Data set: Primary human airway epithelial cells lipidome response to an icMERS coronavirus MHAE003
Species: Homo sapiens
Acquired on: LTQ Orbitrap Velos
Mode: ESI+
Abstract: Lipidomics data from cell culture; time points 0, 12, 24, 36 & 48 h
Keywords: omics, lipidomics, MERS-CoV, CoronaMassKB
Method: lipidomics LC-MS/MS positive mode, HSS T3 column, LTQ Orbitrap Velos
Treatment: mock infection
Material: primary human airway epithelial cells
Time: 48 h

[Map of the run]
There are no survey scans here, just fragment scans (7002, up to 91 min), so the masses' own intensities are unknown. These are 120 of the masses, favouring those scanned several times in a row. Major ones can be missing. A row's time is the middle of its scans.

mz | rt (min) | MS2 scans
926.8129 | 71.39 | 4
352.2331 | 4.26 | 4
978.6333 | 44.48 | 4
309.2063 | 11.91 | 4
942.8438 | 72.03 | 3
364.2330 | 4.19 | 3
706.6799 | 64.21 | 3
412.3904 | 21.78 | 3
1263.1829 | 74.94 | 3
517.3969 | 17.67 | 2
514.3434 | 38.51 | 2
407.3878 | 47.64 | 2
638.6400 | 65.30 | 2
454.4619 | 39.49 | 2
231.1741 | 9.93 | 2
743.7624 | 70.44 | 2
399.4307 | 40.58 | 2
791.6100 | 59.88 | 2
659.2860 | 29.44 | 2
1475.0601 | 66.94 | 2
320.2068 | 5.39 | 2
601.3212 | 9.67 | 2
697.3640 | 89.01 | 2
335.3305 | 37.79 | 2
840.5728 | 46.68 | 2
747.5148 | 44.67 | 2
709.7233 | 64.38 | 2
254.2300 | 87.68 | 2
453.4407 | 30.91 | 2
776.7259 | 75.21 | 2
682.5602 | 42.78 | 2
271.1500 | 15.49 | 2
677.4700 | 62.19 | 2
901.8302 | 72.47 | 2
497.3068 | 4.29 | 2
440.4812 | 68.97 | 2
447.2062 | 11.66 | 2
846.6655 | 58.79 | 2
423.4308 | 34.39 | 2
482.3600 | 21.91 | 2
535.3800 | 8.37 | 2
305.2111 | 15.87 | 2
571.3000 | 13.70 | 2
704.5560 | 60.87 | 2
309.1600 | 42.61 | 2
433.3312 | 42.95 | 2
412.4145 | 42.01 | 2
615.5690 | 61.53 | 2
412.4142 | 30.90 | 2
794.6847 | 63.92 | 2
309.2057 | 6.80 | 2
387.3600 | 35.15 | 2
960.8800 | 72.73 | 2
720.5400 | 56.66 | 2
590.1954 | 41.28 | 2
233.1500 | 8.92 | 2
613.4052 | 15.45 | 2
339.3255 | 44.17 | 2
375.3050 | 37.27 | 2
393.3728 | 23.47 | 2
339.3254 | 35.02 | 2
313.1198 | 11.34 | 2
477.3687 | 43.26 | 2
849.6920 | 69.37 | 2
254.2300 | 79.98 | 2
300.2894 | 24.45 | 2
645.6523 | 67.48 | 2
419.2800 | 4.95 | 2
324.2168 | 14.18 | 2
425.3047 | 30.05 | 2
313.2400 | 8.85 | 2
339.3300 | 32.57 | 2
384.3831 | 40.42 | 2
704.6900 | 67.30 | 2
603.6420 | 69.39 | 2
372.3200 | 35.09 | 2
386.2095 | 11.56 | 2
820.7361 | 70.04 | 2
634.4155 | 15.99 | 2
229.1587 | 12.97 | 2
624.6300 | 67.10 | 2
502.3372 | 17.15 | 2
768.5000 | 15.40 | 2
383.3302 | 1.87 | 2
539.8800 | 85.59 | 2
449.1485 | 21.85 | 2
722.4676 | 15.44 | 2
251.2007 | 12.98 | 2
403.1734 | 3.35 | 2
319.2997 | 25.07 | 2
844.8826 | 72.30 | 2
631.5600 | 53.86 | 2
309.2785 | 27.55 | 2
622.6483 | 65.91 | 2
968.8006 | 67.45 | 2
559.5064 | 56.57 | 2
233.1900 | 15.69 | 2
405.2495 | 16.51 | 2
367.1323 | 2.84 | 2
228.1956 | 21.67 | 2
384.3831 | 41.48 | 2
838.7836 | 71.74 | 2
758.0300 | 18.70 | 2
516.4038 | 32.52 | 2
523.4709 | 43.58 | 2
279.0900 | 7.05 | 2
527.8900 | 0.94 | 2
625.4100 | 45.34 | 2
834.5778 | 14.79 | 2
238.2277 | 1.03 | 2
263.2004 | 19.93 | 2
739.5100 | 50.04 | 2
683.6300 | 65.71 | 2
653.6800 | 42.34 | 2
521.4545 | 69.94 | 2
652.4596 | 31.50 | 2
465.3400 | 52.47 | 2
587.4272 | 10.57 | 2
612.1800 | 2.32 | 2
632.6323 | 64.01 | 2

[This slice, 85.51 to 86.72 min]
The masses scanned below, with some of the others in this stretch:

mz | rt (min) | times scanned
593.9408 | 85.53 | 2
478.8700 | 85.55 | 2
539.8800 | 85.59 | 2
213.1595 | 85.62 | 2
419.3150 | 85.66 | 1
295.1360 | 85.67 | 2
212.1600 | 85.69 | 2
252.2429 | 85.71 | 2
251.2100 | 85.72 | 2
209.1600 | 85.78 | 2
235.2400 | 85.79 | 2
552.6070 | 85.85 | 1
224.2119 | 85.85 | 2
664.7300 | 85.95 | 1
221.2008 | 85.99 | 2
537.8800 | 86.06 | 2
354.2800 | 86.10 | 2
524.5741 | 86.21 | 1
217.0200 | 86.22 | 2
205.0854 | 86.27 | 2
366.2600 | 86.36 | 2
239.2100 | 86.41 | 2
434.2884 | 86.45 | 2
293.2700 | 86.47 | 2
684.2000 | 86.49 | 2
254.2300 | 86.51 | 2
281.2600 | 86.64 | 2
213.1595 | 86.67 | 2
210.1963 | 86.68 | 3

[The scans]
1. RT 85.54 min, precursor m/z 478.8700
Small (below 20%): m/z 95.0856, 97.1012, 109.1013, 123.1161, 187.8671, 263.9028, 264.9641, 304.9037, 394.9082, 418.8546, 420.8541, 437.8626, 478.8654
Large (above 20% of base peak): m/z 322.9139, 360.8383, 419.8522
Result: Reads as inorganic or metal-containing ion.

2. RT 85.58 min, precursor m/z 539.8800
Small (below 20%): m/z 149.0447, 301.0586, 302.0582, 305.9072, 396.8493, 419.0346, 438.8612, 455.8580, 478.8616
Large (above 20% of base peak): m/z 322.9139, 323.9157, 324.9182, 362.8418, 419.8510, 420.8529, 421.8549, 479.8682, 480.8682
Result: Reads as inorganic or metal-containing ion.

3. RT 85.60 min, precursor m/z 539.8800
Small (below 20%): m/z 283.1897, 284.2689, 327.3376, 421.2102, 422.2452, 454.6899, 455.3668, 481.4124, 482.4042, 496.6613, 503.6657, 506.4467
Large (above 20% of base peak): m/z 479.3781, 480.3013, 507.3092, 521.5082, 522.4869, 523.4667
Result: Reads as inorganic or metal-containing ion. This scan alone may not settle the call.

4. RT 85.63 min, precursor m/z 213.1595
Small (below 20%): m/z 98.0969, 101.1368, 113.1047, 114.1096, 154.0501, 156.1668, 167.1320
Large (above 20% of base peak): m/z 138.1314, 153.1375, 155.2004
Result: The ion is C11H21N2O2+. This scan alone may not settle the call. Much of the strong signal is not assigned to this ion.

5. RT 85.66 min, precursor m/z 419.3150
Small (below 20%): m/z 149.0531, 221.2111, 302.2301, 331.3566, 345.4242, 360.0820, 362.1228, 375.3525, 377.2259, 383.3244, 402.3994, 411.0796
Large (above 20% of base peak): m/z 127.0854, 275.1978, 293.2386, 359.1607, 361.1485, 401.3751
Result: Best ion formula, uncertain: C26H43O4+. Much of the strong signal is not assigned to this ion.

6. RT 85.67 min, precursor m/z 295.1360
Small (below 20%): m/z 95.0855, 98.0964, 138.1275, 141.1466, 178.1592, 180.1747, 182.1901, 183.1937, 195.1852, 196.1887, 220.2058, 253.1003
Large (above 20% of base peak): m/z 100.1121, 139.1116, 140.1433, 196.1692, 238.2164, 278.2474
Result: Small ions: 100.1121 C6H14N+, 98.0964 C6H12N+, 95.0855 C7H11+.

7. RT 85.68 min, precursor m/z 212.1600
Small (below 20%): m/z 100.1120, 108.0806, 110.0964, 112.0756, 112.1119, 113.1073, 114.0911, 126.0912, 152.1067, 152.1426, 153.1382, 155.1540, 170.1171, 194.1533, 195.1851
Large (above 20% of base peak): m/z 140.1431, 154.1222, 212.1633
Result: Unassigned.

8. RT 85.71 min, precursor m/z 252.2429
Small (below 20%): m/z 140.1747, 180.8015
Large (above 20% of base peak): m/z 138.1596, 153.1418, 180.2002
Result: The ion is C15H30N3+. This scan alone may not settle the call. Much of the strong signal is not assigned to this ion.

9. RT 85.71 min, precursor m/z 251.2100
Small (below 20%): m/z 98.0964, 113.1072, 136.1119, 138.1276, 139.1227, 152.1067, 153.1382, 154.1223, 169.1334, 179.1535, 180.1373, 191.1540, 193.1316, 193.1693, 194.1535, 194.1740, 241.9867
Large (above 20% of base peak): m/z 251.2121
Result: Candidate ion formulas, none certain: C15H27N2O+ 0.88. Top candidate: [M+H]+ of C15H26N2O. Under C15H27N2O+: assigned product ions: 194.1535 C12H20NO+, 193.1693 C12H21N2+, 191.1540 C12H19N2+, 180.1373 C11H18NO+, 179.1535 C11H19N2+, 169.1334 C9H17N2O+, 154.1223 C9H16NO+, 153.1382 C9H17N2+, 152.1067 C9H14NO+, 139.1227 C8H15N2+, 138.1276 C9H16N+, 136.1119 C9H14N+, 113.1072 C6H13N2+, 98.0964 C6H12N+.

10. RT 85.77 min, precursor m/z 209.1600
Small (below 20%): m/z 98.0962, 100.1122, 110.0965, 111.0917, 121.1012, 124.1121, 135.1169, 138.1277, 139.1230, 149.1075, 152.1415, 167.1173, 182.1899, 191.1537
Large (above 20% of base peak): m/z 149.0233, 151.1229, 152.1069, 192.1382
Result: Not annotated.

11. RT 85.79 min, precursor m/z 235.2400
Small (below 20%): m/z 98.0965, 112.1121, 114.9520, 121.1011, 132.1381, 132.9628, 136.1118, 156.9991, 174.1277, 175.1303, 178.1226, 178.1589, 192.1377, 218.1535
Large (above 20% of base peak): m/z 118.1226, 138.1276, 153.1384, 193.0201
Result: Possibly a dimer of the ion at 118.1226.

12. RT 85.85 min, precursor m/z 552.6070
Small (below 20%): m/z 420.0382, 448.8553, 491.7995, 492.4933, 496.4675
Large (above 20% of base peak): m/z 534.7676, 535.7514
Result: Reads as inorganic or metal-containing ion.

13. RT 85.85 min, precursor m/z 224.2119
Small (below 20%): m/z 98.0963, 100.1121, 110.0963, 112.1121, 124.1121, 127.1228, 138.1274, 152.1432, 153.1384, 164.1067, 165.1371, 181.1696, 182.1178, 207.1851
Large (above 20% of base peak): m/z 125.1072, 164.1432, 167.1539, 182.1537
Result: C13H26N3+; most likely C13H25N3 as [M+H]+. No structure assigned.
Candidates for C13H25N3 [M+H]+, with the chance of each:
CC(C)C1N2CC3(C)CN1CC(C)(C2)C3N, p=11%
not listed, p=89%
Peak assignments:
207.1851 C13H23N2+ (NH3 lost)
181.1696 C11H21N2+ (C2H5N lost)
167.1539 C10H19N2+ (C3H7N lost)
164.1432 C11H18N+ (C2H8N2 lost)
153.1384 C9H17N2+ (C4H9N lost)
152.1432 C10H18N+ (C3H8N2 lost)
138.1274 C9H16N+ (C4H10N2 lost)
127.1228 C7H15N2+ (C6H11N lost)
125.1072 C7H13N2+ (C6H13N lost)
124.1121 C8H14N+ (C5H12N2 lost)
112.1121 C7H14N+ (C6H12N2 lost)
110.0963 C7H12N+ (C6H14N2 lost)
100.1121 C6H14N+ (C7H12N2 lost)
98.0963 C6H12N+ (C7H14N2 lost)

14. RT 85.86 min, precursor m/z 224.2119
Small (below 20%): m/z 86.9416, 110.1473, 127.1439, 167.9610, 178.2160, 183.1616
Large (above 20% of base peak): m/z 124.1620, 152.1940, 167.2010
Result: The ion is C13H26N3+. This scan alone may not settle the call. Much of the strong signal is not assigned to this ion.

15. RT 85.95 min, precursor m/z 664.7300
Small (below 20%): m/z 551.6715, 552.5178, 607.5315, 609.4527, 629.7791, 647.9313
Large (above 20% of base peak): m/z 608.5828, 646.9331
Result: Reads as inorganic or metal-containing ion. This scan alone may not settle the call.

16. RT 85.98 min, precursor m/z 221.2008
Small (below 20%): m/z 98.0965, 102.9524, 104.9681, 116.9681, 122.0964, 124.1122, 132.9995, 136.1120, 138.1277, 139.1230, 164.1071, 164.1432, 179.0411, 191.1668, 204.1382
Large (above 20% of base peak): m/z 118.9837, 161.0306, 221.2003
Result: Best ion formula, uncertain: C14H25N2+. This ion alone may not settle the call.

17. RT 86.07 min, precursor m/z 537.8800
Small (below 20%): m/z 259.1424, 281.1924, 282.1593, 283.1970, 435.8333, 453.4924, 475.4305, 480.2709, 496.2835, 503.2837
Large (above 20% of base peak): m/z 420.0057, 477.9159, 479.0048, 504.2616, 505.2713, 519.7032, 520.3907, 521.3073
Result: Reads as inorganic or metal-containing ion. This scan alone may not settle the call.

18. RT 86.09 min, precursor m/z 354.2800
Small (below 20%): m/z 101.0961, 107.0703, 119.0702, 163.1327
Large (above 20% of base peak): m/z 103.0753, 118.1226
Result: Small ions: 163.1327 C8H19O3+, 119.0702 C5H11O3+, 118.1226 C6H16NO+.

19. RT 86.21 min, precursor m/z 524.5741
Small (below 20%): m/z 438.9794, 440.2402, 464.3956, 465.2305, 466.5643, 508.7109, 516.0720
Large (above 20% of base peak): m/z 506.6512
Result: Best ion formula, uncertain: C35H74NO+. This scan alone may not settle the call.

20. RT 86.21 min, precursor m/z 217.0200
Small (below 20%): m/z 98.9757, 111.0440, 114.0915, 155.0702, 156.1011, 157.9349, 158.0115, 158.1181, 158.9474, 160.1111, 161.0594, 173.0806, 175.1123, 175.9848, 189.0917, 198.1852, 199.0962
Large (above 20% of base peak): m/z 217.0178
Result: No annotation.

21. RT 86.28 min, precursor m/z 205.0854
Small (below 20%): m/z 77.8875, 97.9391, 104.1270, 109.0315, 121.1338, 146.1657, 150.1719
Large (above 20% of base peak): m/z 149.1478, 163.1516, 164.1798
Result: Best ion formula, uncertain: C12H13O3+. Much of the strong signal is not assigned to this ion.

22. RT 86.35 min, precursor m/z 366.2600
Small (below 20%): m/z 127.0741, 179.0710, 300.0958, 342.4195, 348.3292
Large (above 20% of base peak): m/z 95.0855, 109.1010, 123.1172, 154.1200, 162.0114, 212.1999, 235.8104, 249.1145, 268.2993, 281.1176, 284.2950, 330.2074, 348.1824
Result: Small ions: 123.1172 C9H15+, 109.1010 C8H13+, 95.0855 C7H11+.

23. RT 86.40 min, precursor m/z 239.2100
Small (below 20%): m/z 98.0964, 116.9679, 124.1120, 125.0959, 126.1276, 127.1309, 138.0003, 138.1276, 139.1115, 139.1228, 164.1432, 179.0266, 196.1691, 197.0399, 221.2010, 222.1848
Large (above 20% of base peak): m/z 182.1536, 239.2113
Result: C14H27N2O+; most likely C14H26N2O as [M+H]+. No structure assigned.
Peak assignments:
239.2113 precursor
222.1848 C14H24NO+ (NH3 lost)
221.2010 C14H25N2+ (H2O lost)
196.1691 C12H22NO+ (C2H5N lost)
182.1536 C11H20NO+ (C3H7N lost)
164.1432 C11H18N+ (C3H9NO lost)
139.1228 C8H15N2+ (C6H12O lost)
139.1115 C9H15O+ (C5H12N2 lost)
138.1276 C9H16N+ (C5H11NO lost)
126.1276 C8H16N+ (C6H11NO lost)
125.0959 C8H13O+ (C6H14N2 lost)
124.1120 C8H14N+ (C6H13NO lost)
98.0964 C6H12N+ (C8H15NO lost)

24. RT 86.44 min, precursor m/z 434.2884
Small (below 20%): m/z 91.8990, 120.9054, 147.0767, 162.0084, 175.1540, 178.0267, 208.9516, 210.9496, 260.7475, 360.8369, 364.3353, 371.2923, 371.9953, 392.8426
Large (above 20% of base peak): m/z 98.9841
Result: Best ion formula, uncertain: C25H40NO5+. This scan alone may not settle the call. Much of the strong signal is not assigned to this ion.

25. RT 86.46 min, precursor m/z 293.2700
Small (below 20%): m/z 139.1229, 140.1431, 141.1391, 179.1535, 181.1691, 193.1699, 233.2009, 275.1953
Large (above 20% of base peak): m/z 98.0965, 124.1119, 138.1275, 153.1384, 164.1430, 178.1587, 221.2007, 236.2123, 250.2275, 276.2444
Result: Candidate ion formulas, none certain: C17H33N4+ 0.89. Top candidate: [M+H]+ of C17H32N4. Under C17H33N4+: peaks explained: 276.2444 C17H30N3+, 250.2275 C15H28N3+, 236.2123 C14H26N3+, 233.2009 C15H25N2+, 221.2007 C14H25N2+, 193.1699 C12H21N2+, 181.1691 C11H21N2+, 179.1535 C11H19N2+, 178.1587 C12H20N+, 164.1430 C11H18N+, 153.1384 C9H17N2+, 141.1391 C8H17N2+, 140.1431 C9H18N+, 139.1229 C8H15N2+, 138.1275 C9H16N+, 124.1119 C8H14N+, 98.0965 C6H12N+. Neutral losses: NH3 to 276.2444.

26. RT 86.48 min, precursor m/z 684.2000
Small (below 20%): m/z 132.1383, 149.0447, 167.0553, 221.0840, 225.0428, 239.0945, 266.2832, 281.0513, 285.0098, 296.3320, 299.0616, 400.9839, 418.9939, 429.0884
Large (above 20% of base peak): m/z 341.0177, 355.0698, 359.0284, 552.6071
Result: Reads as siloxane background ion.

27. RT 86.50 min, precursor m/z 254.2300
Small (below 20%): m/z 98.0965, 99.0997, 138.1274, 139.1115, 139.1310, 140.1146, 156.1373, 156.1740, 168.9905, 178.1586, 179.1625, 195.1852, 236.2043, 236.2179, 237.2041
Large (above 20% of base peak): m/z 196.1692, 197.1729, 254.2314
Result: Best ion formula, uncertain: C15H29N2O+. The selected precursor is its M+1 isotope peak.

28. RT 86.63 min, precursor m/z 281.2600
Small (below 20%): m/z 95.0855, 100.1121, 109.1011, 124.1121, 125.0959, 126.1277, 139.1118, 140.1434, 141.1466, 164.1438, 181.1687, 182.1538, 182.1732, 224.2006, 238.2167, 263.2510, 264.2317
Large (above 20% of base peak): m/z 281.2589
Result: C17H33N2O+; most likely C17H32N2O as [M+H]+. No structure assigned.
Peak assignments:
281.2589 precursor
264.2317 C17H30NO+ (NH3 lost)
238.2167 C15H28NO+ (C2H5N lost)
224.2006 C14H26NO+ (C3H7N lost)
182.1538 C11H20NO+ (C6H13N lost)
181.1687 C11H21N2+ (C6H12O lost)
164.1438 C11H18N+ (C6H15NO lost)
140.1434 C9H18N+ (C8H15NO lost)
139.1118 C9H15O+ (C8H18N2 lost)
126.1277 C8H16N+ (C9H17NO lost)
125.0959 C8H13O+ (C9H20N2 lost)
124.1121 C8H14N+ (C9H19NO lost)
109.1011 C8H13+ (C9H20N2O lost)
100.1121 C6H14N+ (C11H19NO lost)
95.0855 C7H11+ (C10H22N2O lost)

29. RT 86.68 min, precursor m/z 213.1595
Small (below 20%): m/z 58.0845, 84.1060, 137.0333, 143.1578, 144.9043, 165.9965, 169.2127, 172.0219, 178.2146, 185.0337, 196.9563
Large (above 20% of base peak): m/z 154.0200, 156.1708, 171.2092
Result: Best ion formula, uncertain: C11H21N2O2+. Much of the strong signal is not assigned to this ion.

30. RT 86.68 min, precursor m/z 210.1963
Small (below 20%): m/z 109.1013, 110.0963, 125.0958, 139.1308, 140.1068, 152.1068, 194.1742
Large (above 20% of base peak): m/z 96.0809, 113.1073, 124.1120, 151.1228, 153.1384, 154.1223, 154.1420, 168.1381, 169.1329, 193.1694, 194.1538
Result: C12H24N3+; most likely C12H23N3 as [M+H]+. No structure assigned. This scan alone may not settle the call.
Peak assignments:
193.1694 C12H21N2+ (NH3 lost)
153.1384 C9H17N2+ (C3H7N lost)
151.1228 C9H15N2+ (C3H9N lost)
124.1120 C8H14N+ (C4H10N2 lost)
113.1073 C6H13N2+ (C6H11N lost)
110.0963 C7H12N+ (C5H12N2 lost)
109.1013 C8H13+ (C4H11N3 lost)
96.0809 C6H10N+ (C6H14N2 lost)

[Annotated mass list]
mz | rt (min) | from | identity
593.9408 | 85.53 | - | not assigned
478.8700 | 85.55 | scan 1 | probably an inorganic or metal-containing ion
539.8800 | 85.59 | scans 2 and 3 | probably an inorganic or metal-containing ion
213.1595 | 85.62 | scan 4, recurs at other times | probably C11H21N2O2+ (the spectrum may be mixed) (perhaps background, or a peak's tail)
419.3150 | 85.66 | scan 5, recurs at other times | tentatively C26H43O4+ (the spectrum may be mixed) (perhaps background, or a peak's tail)
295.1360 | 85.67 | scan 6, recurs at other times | not assigned (perhaps background, or a peak's tail)
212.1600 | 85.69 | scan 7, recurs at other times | not assigned (perhaps background, or a peak's tail)
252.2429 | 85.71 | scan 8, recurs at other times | probably C15H30N3+ (the spectrum may be mixed) (perhaps background, or a peak's tail)
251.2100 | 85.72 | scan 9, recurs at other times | not assigned (perhaps background, or a peak's tail)
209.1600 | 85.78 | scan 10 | not assigned
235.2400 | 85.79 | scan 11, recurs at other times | not assigned (perhaps background, or a peak's tail)
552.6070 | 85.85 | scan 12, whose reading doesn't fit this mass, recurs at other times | not assigned (perhaps background, or a peak's tail)
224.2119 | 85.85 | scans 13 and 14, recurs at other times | probably C13H25N3 [M+H]+ (perhaps background, or a peak's tail)
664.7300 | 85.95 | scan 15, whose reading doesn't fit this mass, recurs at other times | not assigned (perhaps background, or a peak's tail)
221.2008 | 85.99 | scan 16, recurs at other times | tentatively C14H25N2+ (perhaps background, or a peak's tail)
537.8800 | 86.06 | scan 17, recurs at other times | probably an inorganic or metal-containing ion (perhaps background, or a peak's tail)
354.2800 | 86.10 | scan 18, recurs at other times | not assigned (perhaps background, or a peak's tail)
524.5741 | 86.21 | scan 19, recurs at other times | tentatively C35H74NO+ (perhaps background, or a peak's tail)
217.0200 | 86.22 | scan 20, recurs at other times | not assigned (perhaps background, or a peak's tail)
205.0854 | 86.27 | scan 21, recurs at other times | tentatively C12H13O3+ (the spectrum may be mixed) (perhaps background, or a peak's tail)
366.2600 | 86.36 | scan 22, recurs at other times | not assigned (perhaps background, or a peak's tail)
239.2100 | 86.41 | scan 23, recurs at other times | probably C14H26N2O [M+H]+ (perhaps background, or a peak's tail)
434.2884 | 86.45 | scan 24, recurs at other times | tentatively C25H40NO5+ (the spectrum may be mixed) (perhaps background, or a peak's tail)
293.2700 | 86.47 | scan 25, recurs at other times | not assigned (perhaps background, or a peak's tail)
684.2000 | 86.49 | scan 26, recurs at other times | probably a siloxane background ion (perhaps background, or a peak's tail)
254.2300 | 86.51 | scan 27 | perhaps an isotope peak of C15H29N2O+
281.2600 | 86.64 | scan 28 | probably C17H32N2O [M+H]+
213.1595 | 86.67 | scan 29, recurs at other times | tentatively C11H21N2O2+ (the spectrum may be mixed) (perhaps background, or a peak's tail)
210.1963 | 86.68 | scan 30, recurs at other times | probably C12H23N3 [M+H]+ (perhaps background, or a peak's tail)